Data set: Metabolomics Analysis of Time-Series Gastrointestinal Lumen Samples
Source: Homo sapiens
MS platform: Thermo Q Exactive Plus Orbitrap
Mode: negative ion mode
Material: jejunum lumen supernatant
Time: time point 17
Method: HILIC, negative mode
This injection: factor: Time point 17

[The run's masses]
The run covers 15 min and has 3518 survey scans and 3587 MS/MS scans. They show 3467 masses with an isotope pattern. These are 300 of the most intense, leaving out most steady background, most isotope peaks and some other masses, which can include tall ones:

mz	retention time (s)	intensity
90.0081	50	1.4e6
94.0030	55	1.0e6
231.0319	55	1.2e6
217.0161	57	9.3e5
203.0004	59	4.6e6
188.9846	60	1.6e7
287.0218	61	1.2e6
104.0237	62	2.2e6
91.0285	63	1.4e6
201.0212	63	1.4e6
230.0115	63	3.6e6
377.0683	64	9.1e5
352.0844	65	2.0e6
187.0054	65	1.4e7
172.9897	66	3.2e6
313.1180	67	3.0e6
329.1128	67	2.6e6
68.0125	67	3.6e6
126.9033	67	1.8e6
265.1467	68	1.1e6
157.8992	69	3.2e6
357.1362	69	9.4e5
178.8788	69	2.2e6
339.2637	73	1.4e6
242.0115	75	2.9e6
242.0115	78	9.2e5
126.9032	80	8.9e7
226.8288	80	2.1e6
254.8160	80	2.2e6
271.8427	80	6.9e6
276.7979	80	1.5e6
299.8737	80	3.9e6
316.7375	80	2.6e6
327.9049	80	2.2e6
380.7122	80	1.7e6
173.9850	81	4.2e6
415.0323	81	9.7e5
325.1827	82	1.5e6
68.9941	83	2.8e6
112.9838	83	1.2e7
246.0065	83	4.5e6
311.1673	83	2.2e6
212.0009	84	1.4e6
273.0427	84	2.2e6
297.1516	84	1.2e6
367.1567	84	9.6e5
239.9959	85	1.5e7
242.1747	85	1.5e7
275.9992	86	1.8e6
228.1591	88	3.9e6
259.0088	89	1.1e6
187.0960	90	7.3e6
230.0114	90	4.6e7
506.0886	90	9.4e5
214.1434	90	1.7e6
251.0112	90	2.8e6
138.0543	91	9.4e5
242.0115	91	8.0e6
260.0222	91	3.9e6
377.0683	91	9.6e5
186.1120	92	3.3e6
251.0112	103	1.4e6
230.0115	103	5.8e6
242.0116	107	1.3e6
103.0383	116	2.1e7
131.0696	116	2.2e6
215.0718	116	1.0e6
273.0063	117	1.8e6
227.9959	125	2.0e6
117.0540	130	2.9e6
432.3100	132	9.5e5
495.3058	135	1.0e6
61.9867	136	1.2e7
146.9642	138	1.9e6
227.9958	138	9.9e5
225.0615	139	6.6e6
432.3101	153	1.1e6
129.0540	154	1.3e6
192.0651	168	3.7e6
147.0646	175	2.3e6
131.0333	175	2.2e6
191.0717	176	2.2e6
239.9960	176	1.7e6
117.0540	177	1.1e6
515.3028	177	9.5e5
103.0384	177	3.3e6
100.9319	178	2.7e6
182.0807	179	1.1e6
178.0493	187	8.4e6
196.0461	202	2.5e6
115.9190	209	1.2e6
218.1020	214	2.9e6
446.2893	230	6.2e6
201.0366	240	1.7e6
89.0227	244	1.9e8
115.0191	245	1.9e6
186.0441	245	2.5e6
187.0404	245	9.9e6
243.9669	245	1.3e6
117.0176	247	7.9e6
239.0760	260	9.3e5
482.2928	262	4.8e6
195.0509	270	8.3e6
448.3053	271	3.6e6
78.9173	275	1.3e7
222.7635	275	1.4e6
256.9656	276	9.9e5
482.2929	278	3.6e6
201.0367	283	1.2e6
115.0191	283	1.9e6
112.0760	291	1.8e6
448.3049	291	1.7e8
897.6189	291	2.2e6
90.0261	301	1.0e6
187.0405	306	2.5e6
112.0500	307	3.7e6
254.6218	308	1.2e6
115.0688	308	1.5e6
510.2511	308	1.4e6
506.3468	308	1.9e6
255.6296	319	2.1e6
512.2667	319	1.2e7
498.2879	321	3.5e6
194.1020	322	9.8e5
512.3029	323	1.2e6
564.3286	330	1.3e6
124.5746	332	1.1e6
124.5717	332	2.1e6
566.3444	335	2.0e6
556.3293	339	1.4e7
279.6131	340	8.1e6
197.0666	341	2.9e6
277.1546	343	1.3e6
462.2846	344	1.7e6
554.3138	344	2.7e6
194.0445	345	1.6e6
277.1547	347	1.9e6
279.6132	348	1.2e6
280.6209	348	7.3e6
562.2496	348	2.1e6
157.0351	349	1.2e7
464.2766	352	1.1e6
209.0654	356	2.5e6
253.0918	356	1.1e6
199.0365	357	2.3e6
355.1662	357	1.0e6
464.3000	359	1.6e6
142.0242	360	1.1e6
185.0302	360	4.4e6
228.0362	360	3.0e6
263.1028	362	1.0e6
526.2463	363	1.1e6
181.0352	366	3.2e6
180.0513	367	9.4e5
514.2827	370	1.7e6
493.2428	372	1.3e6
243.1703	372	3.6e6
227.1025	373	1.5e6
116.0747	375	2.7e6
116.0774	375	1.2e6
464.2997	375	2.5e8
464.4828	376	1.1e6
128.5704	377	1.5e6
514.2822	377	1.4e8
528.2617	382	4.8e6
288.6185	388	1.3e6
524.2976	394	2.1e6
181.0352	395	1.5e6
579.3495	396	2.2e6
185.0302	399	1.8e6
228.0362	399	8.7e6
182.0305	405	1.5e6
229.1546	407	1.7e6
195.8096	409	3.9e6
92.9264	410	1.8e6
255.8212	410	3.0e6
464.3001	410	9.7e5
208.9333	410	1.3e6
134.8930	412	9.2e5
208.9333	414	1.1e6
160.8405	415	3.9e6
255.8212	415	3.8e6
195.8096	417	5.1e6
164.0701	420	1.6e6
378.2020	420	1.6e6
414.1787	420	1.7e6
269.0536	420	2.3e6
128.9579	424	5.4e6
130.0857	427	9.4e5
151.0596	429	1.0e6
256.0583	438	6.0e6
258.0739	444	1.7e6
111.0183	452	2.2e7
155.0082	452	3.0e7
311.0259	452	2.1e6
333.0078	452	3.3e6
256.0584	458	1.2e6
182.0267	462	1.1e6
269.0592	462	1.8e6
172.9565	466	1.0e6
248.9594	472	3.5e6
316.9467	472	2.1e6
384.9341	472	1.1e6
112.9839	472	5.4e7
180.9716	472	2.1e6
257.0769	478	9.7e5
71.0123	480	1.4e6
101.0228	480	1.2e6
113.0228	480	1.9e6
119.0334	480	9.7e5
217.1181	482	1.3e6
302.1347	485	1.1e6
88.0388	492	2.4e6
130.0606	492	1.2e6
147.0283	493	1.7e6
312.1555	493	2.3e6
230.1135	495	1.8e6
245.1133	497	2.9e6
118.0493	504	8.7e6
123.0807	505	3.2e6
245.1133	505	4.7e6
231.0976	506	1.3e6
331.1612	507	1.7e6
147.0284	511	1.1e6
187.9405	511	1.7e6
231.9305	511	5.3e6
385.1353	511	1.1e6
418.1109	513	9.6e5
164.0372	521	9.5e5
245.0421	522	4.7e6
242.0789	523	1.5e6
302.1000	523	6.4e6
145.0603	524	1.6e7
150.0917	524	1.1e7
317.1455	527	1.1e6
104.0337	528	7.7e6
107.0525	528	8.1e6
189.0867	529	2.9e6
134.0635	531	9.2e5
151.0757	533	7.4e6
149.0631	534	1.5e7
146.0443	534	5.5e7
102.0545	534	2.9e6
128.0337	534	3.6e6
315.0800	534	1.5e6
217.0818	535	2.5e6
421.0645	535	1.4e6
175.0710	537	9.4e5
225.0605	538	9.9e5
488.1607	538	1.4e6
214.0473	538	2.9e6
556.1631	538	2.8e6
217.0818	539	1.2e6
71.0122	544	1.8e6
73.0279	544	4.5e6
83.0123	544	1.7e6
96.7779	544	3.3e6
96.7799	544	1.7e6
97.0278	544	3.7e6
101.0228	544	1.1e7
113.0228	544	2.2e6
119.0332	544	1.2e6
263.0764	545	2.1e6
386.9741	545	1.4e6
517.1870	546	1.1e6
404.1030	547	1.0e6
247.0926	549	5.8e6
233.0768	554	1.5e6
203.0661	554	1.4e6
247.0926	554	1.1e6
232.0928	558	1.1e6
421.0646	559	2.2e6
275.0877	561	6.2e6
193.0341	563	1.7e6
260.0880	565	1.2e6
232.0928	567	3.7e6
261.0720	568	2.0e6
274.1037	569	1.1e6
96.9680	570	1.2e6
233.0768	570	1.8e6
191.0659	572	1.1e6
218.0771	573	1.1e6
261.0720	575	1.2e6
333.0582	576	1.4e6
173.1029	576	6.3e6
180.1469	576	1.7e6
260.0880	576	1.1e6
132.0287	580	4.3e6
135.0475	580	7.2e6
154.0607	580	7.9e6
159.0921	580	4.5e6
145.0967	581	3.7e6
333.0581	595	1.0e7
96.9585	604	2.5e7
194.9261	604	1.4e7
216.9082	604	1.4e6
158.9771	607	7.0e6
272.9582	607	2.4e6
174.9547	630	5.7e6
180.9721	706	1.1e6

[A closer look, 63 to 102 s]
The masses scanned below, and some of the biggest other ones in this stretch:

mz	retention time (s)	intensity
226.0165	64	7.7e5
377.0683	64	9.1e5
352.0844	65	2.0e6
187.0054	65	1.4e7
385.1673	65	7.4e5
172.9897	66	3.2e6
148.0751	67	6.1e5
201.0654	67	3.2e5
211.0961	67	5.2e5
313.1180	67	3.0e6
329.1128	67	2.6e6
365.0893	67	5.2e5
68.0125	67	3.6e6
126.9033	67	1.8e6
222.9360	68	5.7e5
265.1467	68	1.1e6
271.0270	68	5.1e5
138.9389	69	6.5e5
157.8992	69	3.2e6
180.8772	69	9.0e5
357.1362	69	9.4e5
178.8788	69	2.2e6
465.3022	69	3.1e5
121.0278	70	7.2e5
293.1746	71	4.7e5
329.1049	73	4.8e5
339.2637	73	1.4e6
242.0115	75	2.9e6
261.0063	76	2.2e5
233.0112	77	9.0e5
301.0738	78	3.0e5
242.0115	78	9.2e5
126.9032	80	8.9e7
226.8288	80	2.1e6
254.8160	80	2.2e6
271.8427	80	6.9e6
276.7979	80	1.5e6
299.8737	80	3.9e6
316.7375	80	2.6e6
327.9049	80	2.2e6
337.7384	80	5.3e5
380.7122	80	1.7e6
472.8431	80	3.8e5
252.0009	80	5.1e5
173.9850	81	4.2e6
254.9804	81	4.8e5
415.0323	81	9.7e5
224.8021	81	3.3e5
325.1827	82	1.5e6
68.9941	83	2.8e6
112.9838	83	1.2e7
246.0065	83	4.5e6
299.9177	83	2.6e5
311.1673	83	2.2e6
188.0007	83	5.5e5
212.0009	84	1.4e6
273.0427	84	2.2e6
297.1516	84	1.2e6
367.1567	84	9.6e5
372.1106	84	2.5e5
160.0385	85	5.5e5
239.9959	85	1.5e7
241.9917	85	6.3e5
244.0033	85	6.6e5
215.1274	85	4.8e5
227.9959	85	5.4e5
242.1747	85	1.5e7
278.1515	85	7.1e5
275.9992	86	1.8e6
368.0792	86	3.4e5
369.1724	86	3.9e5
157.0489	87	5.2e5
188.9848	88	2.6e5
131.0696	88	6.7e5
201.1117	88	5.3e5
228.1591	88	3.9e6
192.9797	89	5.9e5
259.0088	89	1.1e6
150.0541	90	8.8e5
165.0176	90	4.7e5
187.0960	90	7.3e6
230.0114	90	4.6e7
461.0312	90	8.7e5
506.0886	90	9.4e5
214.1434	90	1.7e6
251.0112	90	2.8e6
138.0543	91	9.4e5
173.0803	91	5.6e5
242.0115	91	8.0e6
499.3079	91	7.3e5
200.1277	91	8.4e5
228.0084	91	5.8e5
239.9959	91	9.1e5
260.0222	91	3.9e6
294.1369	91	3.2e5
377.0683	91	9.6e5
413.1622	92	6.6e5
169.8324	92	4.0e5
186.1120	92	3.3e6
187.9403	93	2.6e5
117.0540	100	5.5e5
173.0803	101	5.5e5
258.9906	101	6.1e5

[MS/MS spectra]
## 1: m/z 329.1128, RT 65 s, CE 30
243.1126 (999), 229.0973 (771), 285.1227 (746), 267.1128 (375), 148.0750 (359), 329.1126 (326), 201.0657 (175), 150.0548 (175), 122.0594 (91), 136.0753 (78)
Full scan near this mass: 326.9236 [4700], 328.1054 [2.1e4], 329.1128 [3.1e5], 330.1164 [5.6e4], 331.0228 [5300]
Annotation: Best ion formula, uncertain: C17H17N2O5-. This scan alone may not settle the call.
Assigned peaks:
122.0594 C7H8NO-
136.0753 C8H10NO-
148.0750 C9H10NO-
150.0548 C8H8NO2-
201.0657 C11H9N2O2-
229.0973 C13H13N2O2-
243.1126 C14H15N2O2-
267.1128 C16H15N2O2-
285.1227 C16H17N2O3-
329.1126 C17H17N2O5- precursor

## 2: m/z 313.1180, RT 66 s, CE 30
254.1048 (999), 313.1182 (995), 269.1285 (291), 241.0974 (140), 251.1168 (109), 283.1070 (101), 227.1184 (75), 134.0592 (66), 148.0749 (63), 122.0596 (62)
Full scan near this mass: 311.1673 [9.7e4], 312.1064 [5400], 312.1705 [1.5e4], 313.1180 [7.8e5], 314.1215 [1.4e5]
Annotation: Best ion formula, uncertain: C17H17N2O4-. This scan alone may not settle the call.
Structure candidates for C17H18N2O4 [M-H]-, most likely first:
COc1ccc2[nH]c3c(c2c1)CCN1C(=O)CC(C(=O)O)C31C (in silico) (6%)
C=CC1=C(C)C(=Cc2[nH]c(C=O)c(CCC(=O)O)c2C)NC1=O (4%)
CCC1=C(C)C(=O)n2c1cc1c(C)c(CC(=O)O)c(C)n1c2=O (3%)
other (87%)
Assigned peaks:
122.0596 C7H8NO-
134.0592 C8H8NO-
148.0749 C9H10NO-
227.1184 C14H15N2O-
241.0974 C14H13N2O2-
251.1168 C16H15N2O-
269.1285 C16H17N2O2-
283.1070 C16H15N2O3-
313.1182 C17H17N2O4- precursor

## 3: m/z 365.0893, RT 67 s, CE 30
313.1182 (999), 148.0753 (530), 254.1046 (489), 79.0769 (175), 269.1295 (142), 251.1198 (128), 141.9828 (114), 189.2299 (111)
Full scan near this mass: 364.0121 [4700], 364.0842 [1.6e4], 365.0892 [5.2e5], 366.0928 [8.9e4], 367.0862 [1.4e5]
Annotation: Best ion formula, uncertain: C17H18ClN2O5-. Another ion of the same compound would help confirm this.
Assigned peaks:
148.0753 C9H10NO-
313.1182 C17H17N2O4-

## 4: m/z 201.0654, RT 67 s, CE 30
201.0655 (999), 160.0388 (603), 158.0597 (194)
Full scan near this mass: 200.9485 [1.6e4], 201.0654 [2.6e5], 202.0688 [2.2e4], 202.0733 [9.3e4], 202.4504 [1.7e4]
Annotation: Appears at about the same time as scan 1, whose fragments include this mass, so it may be a piece formed before the scan. Without that clue: Ion C11H9N2O2-, likely [M-H]- of C11H10N2O2; structure open.
Assigned peaks:
158.0597 C10H8NO-
160.0388 C9H6NO2-
201.0655 C11H9N2O2- precursor

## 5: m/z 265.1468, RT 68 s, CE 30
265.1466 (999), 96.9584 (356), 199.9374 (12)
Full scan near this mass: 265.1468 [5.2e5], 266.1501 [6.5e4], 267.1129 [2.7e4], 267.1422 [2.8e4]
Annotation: [M-H]- of C12H26O4S; a weak lead is Dodecyl sulfate, CCCCCCCCCCCCOS(=O)(=O)O or something close to it. Likely class: Organic sulfuric acids and derivatives. This scan alone may not settle the call.
Assigned peaks:
96.9584 HO4S-
265.1466 C12H25O4S- precursor

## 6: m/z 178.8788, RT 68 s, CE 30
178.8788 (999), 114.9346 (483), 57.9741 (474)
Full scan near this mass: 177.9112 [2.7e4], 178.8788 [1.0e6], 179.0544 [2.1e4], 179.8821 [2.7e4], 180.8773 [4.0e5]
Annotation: Reads as inorganic or metal-containing ion. This scan alone may not settle the call.

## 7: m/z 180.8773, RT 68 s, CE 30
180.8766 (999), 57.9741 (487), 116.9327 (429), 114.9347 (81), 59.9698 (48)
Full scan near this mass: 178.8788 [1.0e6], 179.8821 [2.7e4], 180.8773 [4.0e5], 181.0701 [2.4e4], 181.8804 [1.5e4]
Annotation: Reads as inorganic or metal-containing ion.

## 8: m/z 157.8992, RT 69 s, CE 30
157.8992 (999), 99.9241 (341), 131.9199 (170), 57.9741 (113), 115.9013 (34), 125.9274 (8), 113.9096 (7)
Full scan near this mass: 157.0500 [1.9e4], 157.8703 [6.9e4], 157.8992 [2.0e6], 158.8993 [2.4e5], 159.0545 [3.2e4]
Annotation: Reads as inorganic or metal-containing ion.

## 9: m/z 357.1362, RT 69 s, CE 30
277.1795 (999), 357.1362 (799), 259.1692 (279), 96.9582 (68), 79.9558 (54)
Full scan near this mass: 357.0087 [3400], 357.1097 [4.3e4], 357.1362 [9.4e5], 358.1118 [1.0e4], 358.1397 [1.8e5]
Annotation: Ion C17H25O6S-, likely [M-H]- of C17H26O6S; structure open.
Assigned peaks:
96.9582 HO4S-
259.1692 C17H23O2-
277.1795 C17H25O3-
357.1362 C17H25O6S- precursor

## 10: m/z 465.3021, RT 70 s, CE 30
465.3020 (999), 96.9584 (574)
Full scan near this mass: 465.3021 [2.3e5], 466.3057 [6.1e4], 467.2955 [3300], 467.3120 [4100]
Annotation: Ion C27H45O4S-, likely [M-H]- of C27H46O4S; structure open.
Structure candidates for C27H46O4S [M-H]-, most likely first:
cholesterol sulfate, CC(C)CCCC(C)C1CCC2C3CC=C4CC(OS(=O)(=O)O)CCC4(C)C3CCC12C (38%)
CC(CCC(C)(C)C)C1CCC2C3CC=C4CC(OS(=O)(=O)O)CCC4(C)C3CCC12C (11%)
CC(C)CCCC(C)C1CCC2C3CC=C4CCCC(OS(=O)(=O)O)C4(C)C3CCC12C (11%)
CC(C)CCCC(C)C1CC2C3CC=C4CC(OS(=O)(=O)O)CCC4(C)C3CCC2(C)C1 (9%)
CCCCCCCCC1CCC2C3CC=C4CC(OS(=O)(=O)O)CCC4(C)C3CCC12C (5%)
other (26%)
Assigned peaks:
96.9584 HO4S-
465.3020 C27H45O4S- precursor

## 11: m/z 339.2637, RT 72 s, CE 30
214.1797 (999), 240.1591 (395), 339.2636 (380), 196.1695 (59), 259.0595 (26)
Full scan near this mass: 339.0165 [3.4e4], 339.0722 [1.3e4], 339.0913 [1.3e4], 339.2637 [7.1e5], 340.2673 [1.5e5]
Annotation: [M-H]- of C19H36N2O3; probably CUDA (internal standard), O=C(O)CCCCCCCCCCCNC(=O)NC1CCCCC1 or a near isomer.
Structure candidates for C19H36N2O3 [M-H]-, most likely first:
CUDA (internal standard), O=C(O)CCCCCCCCCCCNC(=O)NC1CCCCC1 (38%)
other (62%)
Assigned peaks:
196.1695 C12H22NO-
214.1797 C12H24NO2-
240.1591 C13H22NO3-
339.2636 C19H35N2O3- precursor

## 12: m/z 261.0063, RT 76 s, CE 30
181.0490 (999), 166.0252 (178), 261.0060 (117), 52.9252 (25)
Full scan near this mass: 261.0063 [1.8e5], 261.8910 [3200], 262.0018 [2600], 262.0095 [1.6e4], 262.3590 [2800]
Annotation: Ion C9H9O7S-, likely [M-H]- of C9H10O7S; structure open.
Structure candidates for C9H10O7S [M-H]-, most likely first:
(2-acetyl-4-hydroxy-5-methoxyphenyl) hydrogen sulfate, COc1cc(OS(=O)(=O)O)c(C(C)=O)cc1O (9%)
methyl vanillate sulfate, COC(=O)c1ccc(OS(=O)(=O)O)c(OC)c1 (8%)
(2-acetyl-3-hydroxy-5-methoxyphenyl) hydrogen sulfate, COc1cc(O)c(C(C)=O)c(OS(=O)(=O)O)c1 (6%)
other (77%)
Assigned peaks:
181.0490 C9H9O4-
261.0060 C9H9O7S- precursor

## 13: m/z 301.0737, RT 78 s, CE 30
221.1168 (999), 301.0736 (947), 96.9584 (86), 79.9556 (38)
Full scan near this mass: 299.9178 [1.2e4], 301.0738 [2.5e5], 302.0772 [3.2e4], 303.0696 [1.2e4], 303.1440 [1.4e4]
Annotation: Ion C13H17O6S-, likely [M-H]- of C13H18O6S; structure open.
Assigned peaks:
96.9584 HO4S-
221.1168 C13H17O3-
301.0736 C13H17O6S- precursor

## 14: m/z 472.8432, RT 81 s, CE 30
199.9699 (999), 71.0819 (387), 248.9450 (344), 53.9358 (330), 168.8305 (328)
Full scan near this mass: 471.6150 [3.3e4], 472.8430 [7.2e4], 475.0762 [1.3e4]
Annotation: Reads as inorganic or metal-containing ion.

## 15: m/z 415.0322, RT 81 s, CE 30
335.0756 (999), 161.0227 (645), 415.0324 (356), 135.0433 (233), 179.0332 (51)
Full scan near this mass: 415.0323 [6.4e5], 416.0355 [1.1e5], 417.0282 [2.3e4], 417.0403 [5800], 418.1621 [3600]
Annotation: Best ion formula, uncertain: C16H15O11S-.
Structure candidates for C16H16O11S [M-H]-, most likely first:
O=C(C=Cc1ccc(O)c(O)c1)OC1CC(C(=O)O)=CC(O)C1OS(=O)(=O)O (27%)
other (73%)
Assigned peaks:
135.0433 C8H7O2-
161.0227 C9H5O3-
179.0332 C9H7O4-
335.0756 C16H15O8-
415.0324 C16H15O11S- precursor

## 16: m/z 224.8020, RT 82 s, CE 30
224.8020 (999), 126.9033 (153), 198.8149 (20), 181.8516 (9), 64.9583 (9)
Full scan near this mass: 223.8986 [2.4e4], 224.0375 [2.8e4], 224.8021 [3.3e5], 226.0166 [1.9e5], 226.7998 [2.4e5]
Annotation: Reads as inorganic or metal-containing ion.

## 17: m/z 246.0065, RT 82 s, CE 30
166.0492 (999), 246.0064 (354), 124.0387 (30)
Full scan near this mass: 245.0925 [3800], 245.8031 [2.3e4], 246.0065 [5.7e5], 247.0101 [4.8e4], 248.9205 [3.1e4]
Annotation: Ion C8H8NO6S-, likely [M-H]- of C8H9NO6S; structure open. Likely class: Organic sulfuric acids and derivatives.
Assigned peaks:
166.0492 C8H8NO3-
246.0064 C8H8NO6S- precursor

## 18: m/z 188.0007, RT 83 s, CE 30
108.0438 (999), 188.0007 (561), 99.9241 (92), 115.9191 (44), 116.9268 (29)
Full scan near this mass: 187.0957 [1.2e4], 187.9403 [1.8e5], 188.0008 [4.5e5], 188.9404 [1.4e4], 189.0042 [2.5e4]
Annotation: Ion C6H6NO4S-, likely [M-H]- of C6H7NO4S; structure open.
Structure candidates for C6H7NO4S [M-H]-, most likely first:
(3-aminophenyl) hydrogen sulfate, Nc1cccc(OS(=O)(=O)O)c1 (6%)
Cc1ccc(OS(=O)(=O)O)cn1 (in silico) (4%)
4-aminophenyl hydrogen sulfate, Nc1ccc(OS(=O)(=O)O)cc1 (4%)
other (86%)
Assigned peaks:
108.0438 C6H6NO-
188.0007 C6H6NO4S- precursor

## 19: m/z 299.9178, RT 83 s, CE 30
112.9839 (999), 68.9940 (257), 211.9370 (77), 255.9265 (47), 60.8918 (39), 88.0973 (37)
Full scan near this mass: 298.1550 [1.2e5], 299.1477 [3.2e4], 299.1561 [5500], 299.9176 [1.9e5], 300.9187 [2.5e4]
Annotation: Reads as inorganic or metal-containing ion.

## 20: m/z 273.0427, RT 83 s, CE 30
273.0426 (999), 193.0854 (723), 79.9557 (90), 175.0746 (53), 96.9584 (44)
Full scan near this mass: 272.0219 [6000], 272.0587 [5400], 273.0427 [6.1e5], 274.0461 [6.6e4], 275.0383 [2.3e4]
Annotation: Ion C11H13O6S-, likely [M-H]- of C11H14O6S; structure open. Likely class: Organic sulfuric acids and derivatives.
Structure candidates for C11H14O6S [M-H]-, most likely first:
[4-(4-hydroxybut-1-enyl)-2-methoxyphenyl] hydrogen sulfate, COc1cc(C=CCCO)ccc1OS(=O)(=O)O (11%)
COc1cc(C=CC(C)O)ccc1OS(=O)(=O)O (in silico) (6%)
other (83%)
Assigned peaks:
96.9584 HO4S-
175.0746 C11H11O2-
193.0854 C11H13O3-
273.0426 C11H13O6S- precursor

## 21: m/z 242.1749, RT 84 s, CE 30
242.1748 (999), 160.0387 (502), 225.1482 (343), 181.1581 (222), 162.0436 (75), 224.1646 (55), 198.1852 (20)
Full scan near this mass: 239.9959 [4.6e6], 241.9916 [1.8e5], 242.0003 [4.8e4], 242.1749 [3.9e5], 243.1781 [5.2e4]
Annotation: Ion C13H24NO3-, likely [M-H]- of C13H25NO3; structure open. Likely class: Fatty Acyls.
Structure candidates for C13H25NO3 [M-H]-, most likely first:
13-amino-13-oxotridecanoic acid, NC(=O)CCCCCCCCCCCC(=O)O (in silico) (19%)
other (81%)
Assigned peaks:
181.1581 C12H21O-
224.1646 C13H22NO2-
225.1482 C13H21O3-
242.1748 C13H24NO3- precursor

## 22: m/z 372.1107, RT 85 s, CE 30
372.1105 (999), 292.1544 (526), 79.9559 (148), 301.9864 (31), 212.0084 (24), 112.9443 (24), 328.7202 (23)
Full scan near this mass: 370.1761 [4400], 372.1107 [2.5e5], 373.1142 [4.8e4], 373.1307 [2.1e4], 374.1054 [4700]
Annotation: Ion C16H22NO7S-, likely [M-H]- of C16H23NO7S; structure open. This scan alone may not settle the call.
Assigned peaks:
292.1544 C16H22NO4-
372.1105 C16H22NO7S- precursor

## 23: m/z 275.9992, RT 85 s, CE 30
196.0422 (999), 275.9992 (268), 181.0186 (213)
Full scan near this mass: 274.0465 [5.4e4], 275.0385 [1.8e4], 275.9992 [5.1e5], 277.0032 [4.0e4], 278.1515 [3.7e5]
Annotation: Ion C9H10NO5S2-, likely [M-H]- of C9H11NO5S2; structure open.
Structure candidates for C9H11NO5S2 [M-H]-, most likely first:
3-(methylthio)acetaminophen sulfate, CSc1cc(NC(C)=O)ccc1OS(=O)(=O)O (18%)
other (82%)
Assigned peaks:
196.0422 C9H10NO2S-
275.9992 C9H10NO5S2- precursor

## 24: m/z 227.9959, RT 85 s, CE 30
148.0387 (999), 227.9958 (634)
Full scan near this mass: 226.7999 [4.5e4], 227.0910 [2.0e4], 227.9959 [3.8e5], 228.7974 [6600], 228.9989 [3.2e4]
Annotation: Ion C8H6NO5S-, likely [M-H]- of C8H7NO5S; structure open.
Assigned peaks:
148.0387 C8H6NO2-
227.9958 C8H6NO5S- precursor

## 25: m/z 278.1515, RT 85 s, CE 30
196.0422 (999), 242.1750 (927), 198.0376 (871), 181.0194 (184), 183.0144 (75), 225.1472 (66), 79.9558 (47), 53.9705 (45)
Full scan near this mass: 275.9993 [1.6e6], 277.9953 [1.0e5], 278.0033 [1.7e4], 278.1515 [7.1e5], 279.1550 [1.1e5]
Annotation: Elutes with scan 21, and the two masses fit one molecule, C13H25NO3, as [M-H]- there and [M+Cl]- here. So this ion is probably C13H25ClNO3-.

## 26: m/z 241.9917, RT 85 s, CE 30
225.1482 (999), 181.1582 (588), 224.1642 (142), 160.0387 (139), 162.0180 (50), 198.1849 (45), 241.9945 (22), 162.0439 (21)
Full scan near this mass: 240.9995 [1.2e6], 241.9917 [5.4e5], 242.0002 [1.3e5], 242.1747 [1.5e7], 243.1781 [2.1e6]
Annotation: Best ion formula, uncertain: C9H6NO5S-. What was isolated is the M+2 isotope of that ion. The spectrum may be mixed.

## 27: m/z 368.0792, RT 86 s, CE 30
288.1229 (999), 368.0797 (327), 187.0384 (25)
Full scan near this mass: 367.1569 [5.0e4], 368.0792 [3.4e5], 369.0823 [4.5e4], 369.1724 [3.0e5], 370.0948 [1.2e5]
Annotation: Neutral losses: SO3 to 288.1229. Candidate ion formulas, none certain: C16H18NO7S-, score 0.73. If right, neutral C16H19NO7S, [M-H]-. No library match.

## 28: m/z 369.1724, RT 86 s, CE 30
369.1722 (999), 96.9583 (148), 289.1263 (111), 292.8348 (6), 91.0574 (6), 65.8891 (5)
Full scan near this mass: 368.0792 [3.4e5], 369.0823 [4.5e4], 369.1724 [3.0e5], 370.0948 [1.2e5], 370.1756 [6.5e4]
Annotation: Best ion formula, uncertain: C19H29O5S-.
Structure candidates for C19H30O5S [M-H]-, most likely first:
epiandrosterone sulfate, CC12CCC3C(CCC4CC(OS(=O)(=O)O)CCC43C)C1CCC2=O (38%)
other (62%)
Assigned peaks:
96.9583 HO4S-
369.1722 C19H29O5S- precursor

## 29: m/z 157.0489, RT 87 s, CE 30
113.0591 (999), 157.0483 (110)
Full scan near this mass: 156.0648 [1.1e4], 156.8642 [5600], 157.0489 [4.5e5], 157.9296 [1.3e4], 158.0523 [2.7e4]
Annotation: Ion C7H9O4-, likely [M-H]- of C7H10O4; structure open. This scan alone may not settle the call.
Assigned peaks:
113.0591 C6H9O2-
157.0483 C7H9O4- precursor

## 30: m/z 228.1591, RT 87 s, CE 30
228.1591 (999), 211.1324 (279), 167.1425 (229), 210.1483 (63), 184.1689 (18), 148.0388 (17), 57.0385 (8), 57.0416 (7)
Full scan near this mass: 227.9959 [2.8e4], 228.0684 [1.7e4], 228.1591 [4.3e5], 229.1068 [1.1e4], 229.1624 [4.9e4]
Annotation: Ion C12H22NO3-, likely [M-H]- of C12H23NO3; structure open. Likely class: Fatty Acyls.
Structure candidates for C12H23NO3 [M-H]-, most likely first:
12-amino-12-oxododecanoic acid, NC(=O)CCCCCCCCCCC(=O)O (in silico) (12%)
other (88%)
Assigned peaks:
167.1425 C11H19O-
184.1689 C11H22NO-
210.1483 C12H20NO2-
211.1324 C12H19O3-
228.1591 C12H22NO3- precursor

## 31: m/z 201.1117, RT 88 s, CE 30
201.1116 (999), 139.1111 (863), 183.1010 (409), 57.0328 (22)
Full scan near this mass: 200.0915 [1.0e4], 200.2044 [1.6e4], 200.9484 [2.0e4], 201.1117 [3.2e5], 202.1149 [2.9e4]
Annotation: [M-H]- of C10H18O4, probably Sebacic acid, O=C(O)CCCCCCCCC(=O)O. Likely class: Fatty Acyls.
Structure candidates for C10H18O4 [M-H]-, most likely first:
Sebacic acid, O=C(O)CCCCCCCCC(=O)O (82%)
other (18%)
Assigned peaks:
139.1111 C9H15O-
183.1010 C10H15O3-
201.1116 C10H17O4- precursor

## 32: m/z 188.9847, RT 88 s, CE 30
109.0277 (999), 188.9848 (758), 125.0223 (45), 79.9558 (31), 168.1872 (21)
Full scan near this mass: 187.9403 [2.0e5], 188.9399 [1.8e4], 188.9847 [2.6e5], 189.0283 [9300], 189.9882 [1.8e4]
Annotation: Ion C6H5O5S-, likely [M-H]- of C6H6O5S; structure open.
Structure candidates for C6H6O5S [M-H]-, most likely first:
Pyrocatechol sulfate, O=S(=O)(O)Oc1ccccc1O (14%)
resorcinol sulfate, O=S(=O)(O)Oc1cccc(O)c1 (8%)
Quinol sulfate, O=S(=O)(O)Oc1ccc(O)cc1 (4%)
other (74%)
Assigned peaks:
109.0277 C6H5O2-
125.0223 C6H5O3-
188.9848 C6H5O5S- precursor

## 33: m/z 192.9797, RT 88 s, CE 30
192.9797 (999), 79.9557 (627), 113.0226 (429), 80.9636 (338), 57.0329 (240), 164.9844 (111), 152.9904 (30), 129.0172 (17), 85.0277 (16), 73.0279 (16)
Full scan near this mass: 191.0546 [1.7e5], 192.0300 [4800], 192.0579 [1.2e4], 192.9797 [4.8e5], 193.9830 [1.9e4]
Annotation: Ion C5H5O6S-, likely [M-H]- of C5H6O6S; structure open.
Assigned peaks:
57.0329 C3H5O-
80.9636 HO3S-
113.0226 C5H5O3-
164.9844 C4H5O5S-
192.9797 C5H5O6S- precursor

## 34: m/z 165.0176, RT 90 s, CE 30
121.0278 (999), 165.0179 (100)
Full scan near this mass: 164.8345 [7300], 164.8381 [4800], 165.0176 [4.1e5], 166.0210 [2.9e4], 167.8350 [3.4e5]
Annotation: Ion C8H5O4-, likely [M-H]- of C8H6O4; structure open. This scan alone may not settle the call.
Assigned peaks:
121.0278 C7H5O2-
165.0179 C8H5O4- precursor

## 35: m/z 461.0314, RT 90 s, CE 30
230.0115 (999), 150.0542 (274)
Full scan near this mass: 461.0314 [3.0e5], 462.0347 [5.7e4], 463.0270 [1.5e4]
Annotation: Composition C16H17N2O10S2-; not identified further.
Assigned peaks:
150.0542 C8H8NO2-

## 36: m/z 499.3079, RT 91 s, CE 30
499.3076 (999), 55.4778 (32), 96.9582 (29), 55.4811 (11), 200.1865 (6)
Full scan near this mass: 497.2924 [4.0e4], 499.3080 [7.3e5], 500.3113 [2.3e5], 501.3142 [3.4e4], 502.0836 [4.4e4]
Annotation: Composition C27H47O6S-; not identified further. This scan alone may not settle the call.

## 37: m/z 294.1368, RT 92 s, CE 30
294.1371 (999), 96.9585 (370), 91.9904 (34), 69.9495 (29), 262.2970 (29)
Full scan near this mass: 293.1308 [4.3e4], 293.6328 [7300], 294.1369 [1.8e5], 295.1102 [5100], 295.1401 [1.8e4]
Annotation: Ion C12H24NO5S-, likely [M-H]- of C12H25NO5S; structure open. This scan alone may not settle the call.
Assigned peaks:
96.9585 HO4S-
294.1371 C12H24NO5S- precursor

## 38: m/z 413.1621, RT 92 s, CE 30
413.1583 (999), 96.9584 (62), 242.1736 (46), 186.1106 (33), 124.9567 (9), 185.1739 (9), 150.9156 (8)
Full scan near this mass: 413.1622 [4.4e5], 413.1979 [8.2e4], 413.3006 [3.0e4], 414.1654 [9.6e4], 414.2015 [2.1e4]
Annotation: Best ion formula, uncertain: C20H29O7S-. Another ion of the same compound would help confirm this.

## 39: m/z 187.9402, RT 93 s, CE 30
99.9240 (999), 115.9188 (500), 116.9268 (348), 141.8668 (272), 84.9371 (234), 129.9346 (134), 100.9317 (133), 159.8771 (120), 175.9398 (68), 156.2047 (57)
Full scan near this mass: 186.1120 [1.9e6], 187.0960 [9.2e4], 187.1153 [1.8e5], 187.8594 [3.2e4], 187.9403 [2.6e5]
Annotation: Reads as inorganic or metal-containing ion.

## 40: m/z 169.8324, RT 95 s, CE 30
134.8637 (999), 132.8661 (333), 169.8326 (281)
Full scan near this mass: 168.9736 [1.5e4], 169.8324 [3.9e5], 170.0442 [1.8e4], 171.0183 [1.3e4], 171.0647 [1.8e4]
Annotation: Reads as inorganic or metal-containing ion. This scan alone may not settle the call.

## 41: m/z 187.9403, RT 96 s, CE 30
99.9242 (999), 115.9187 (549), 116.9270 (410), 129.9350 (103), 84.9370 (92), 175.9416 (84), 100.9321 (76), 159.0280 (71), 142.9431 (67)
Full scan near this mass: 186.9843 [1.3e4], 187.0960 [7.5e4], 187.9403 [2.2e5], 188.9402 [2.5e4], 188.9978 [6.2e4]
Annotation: Reads as inorganic or metal-containing ion.

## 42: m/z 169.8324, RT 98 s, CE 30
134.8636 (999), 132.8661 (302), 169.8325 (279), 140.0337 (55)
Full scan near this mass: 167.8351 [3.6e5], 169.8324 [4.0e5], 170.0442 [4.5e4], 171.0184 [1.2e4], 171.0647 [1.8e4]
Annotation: Reads as inorganic or metal-containing ion. This scan alone may not settle the call.

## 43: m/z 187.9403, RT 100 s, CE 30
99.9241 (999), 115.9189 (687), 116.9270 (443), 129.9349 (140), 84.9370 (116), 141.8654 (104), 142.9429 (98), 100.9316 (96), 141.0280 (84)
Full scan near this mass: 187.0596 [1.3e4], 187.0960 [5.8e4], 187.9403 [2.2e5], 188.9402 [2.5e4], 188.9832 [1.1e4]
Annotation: Reads as inorganic or metal-containing ion.

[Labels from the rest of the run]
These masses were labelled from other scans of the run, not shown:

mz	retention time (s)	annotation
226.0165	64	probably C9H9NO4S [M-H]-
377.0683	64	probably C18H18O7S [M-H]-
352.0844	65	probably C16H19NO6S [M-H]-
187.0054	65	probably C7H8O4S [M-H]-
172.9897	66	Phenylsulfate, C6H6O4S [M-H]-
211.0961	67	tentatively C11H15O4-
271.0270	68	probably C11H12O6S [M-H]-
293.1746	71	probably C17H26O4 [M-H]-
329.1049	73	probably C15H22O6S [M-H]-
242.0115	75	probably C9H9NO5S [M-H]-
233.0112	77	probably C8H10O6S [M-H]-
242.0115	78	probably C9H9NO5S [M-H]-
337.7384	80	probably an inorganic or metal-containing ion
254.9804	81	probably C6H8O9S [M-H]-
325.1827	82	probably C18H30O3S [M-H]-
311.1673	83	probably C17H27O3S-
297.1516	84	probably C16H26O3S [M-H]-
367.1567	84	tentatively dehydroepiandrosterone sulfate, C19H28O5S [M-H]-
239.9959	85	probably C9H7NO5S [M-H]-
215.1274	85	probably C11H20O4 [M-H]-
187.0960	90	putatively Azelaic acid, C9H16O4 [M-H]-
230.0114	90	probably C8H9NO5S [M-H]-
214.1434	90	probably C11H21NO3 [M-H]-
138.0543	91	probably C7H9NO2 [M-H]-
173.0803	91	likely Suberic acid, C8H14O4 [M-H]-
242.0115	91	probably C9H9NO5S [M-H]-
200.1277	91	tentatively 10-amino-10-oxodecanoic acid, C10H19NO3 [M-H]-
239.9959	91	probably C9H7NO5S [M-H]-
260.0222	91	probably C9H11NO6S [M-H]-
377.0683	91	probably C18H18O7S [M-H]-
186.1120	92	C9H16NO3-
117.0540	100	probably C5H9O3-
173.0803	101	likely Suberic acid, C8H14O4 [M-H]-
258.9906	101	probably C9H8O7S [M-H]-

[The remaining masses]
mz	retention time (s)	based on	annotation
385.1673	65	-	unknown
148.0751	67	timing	probably an in-source fragment of the molecule that gives 329.1128 (tentatively C17H17N2O5-)
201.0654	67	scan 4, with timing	C11H9N2O2-, probably an in-source fragment of the molecule that gives 329.1128 (tentatively C17H17N2O5-)
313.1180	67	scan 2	tentatively C17H17N2O4-
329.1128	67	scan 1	tentatively C17H17N2O5-
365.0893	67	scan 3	tentatively C17H18ClN2O5-
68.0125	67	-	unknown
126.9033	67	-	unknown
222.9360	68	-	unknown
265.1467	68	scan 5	tentatively Dodecyl sulfate or an isomer, C12H26O4S [M-H]-, usually a lab contaminant
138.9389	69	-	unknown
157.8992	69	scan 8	probably an inorganic or metal-containing ion
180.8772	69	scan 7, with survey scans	probably an isotope peak of 178.8788
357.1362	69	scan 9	probably C17H26O6S [M-H]-
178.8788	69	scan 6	probably an inorganic or metal-containing ion
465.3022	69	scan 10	probably C27H46O4S [M-H]-
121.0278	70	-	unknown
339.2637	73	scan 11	likely CUDA (internal standard) or an isomer, C19H36N2O3 [M-H]-, often an added standard
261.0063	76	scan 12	probably C9H10O7S [M-H]-
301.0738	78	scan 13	probably C13H18O6S [M-H]-
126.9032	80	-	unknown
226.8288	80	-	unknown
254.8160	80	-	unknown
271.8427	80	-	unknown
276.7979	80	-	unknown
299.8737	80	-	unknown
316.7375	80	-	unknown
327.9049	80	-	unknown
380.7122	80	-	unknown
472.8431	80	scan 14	probably an inorganic or metal-containing ion
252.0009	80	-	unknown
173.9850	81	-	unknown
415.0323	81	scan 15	tentatively C16H15O11S-
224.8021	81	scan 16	probably an inorganic or metal-containing ion
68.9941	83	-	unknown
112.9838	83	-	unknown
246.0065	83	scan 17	probably C8H9NO6S [M-H]-
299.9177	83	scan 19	probably an inorganic or metal-containing ion
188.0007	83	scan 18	probably C6H7NO4S [M-H]-
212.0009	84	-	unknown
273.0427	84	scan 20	probably C11H14O6S [M-H]-
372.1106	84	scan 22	probably C16H23NO7S [M-H]-
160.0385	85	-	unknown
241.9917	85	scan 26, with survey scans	probably an isotope peak of 239.9959
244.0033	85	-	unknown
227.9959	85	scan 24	probably C8H7NO5S [M-H]-
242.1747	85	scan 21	probably C13H25NO3 [M-H]-
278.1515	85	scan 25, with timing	probably [M+Cl]- of the molecule that gives 242.1747 (C13H25NO3)
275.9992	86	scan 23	probably C9H11NO5S2 [M-H]-
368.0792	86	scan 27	unknown
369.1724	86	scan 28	tentatively C19H29O5S-
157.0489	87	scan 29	probably C7H10O4 [M-H]-
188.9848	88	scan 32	probably C6H6O5S [M-H]-
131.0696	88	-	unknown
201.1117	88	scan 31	likely Sebacic acid, C10H18O4 [M-H]-
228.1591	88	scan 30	probably C12H23NO3 [M-H]-
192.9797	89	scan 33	probably C5H6O6S [M-H]-
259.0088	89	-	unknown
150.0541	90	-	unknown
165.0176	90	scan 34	probably C8H6O4 [M-H]-
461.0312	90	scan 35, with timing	probably [2M-H]- of the molecule that gives 230.0114 (C8H9NO5S)
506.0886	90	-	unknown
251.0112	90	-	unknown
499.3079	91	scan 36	probably C27H47O6S-
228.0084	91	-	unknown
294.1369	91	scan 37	probably C12H25NO5S [M-H]-
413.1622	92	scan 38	tentatively C20H29O7S-
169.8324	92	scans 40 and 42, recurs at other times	probably an inorganic or metal-containing ion (perhaps background, or a peak's tail)
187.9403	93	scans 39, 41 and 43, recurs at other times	probably an inorganic or metal-containing ion (perhaps background, or a peak's tail)

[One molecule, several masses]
- At 85 s, 2 masses probably come from one molecule, C13H25NO3: 242.1747 [M-H]- and 278.1515 [M+Cl]-.
- At 90 s, 2 masses probably come from one molecule, C8H9NO5S: 230.0114 [M-H]- and 461.0312 [2M-H]-.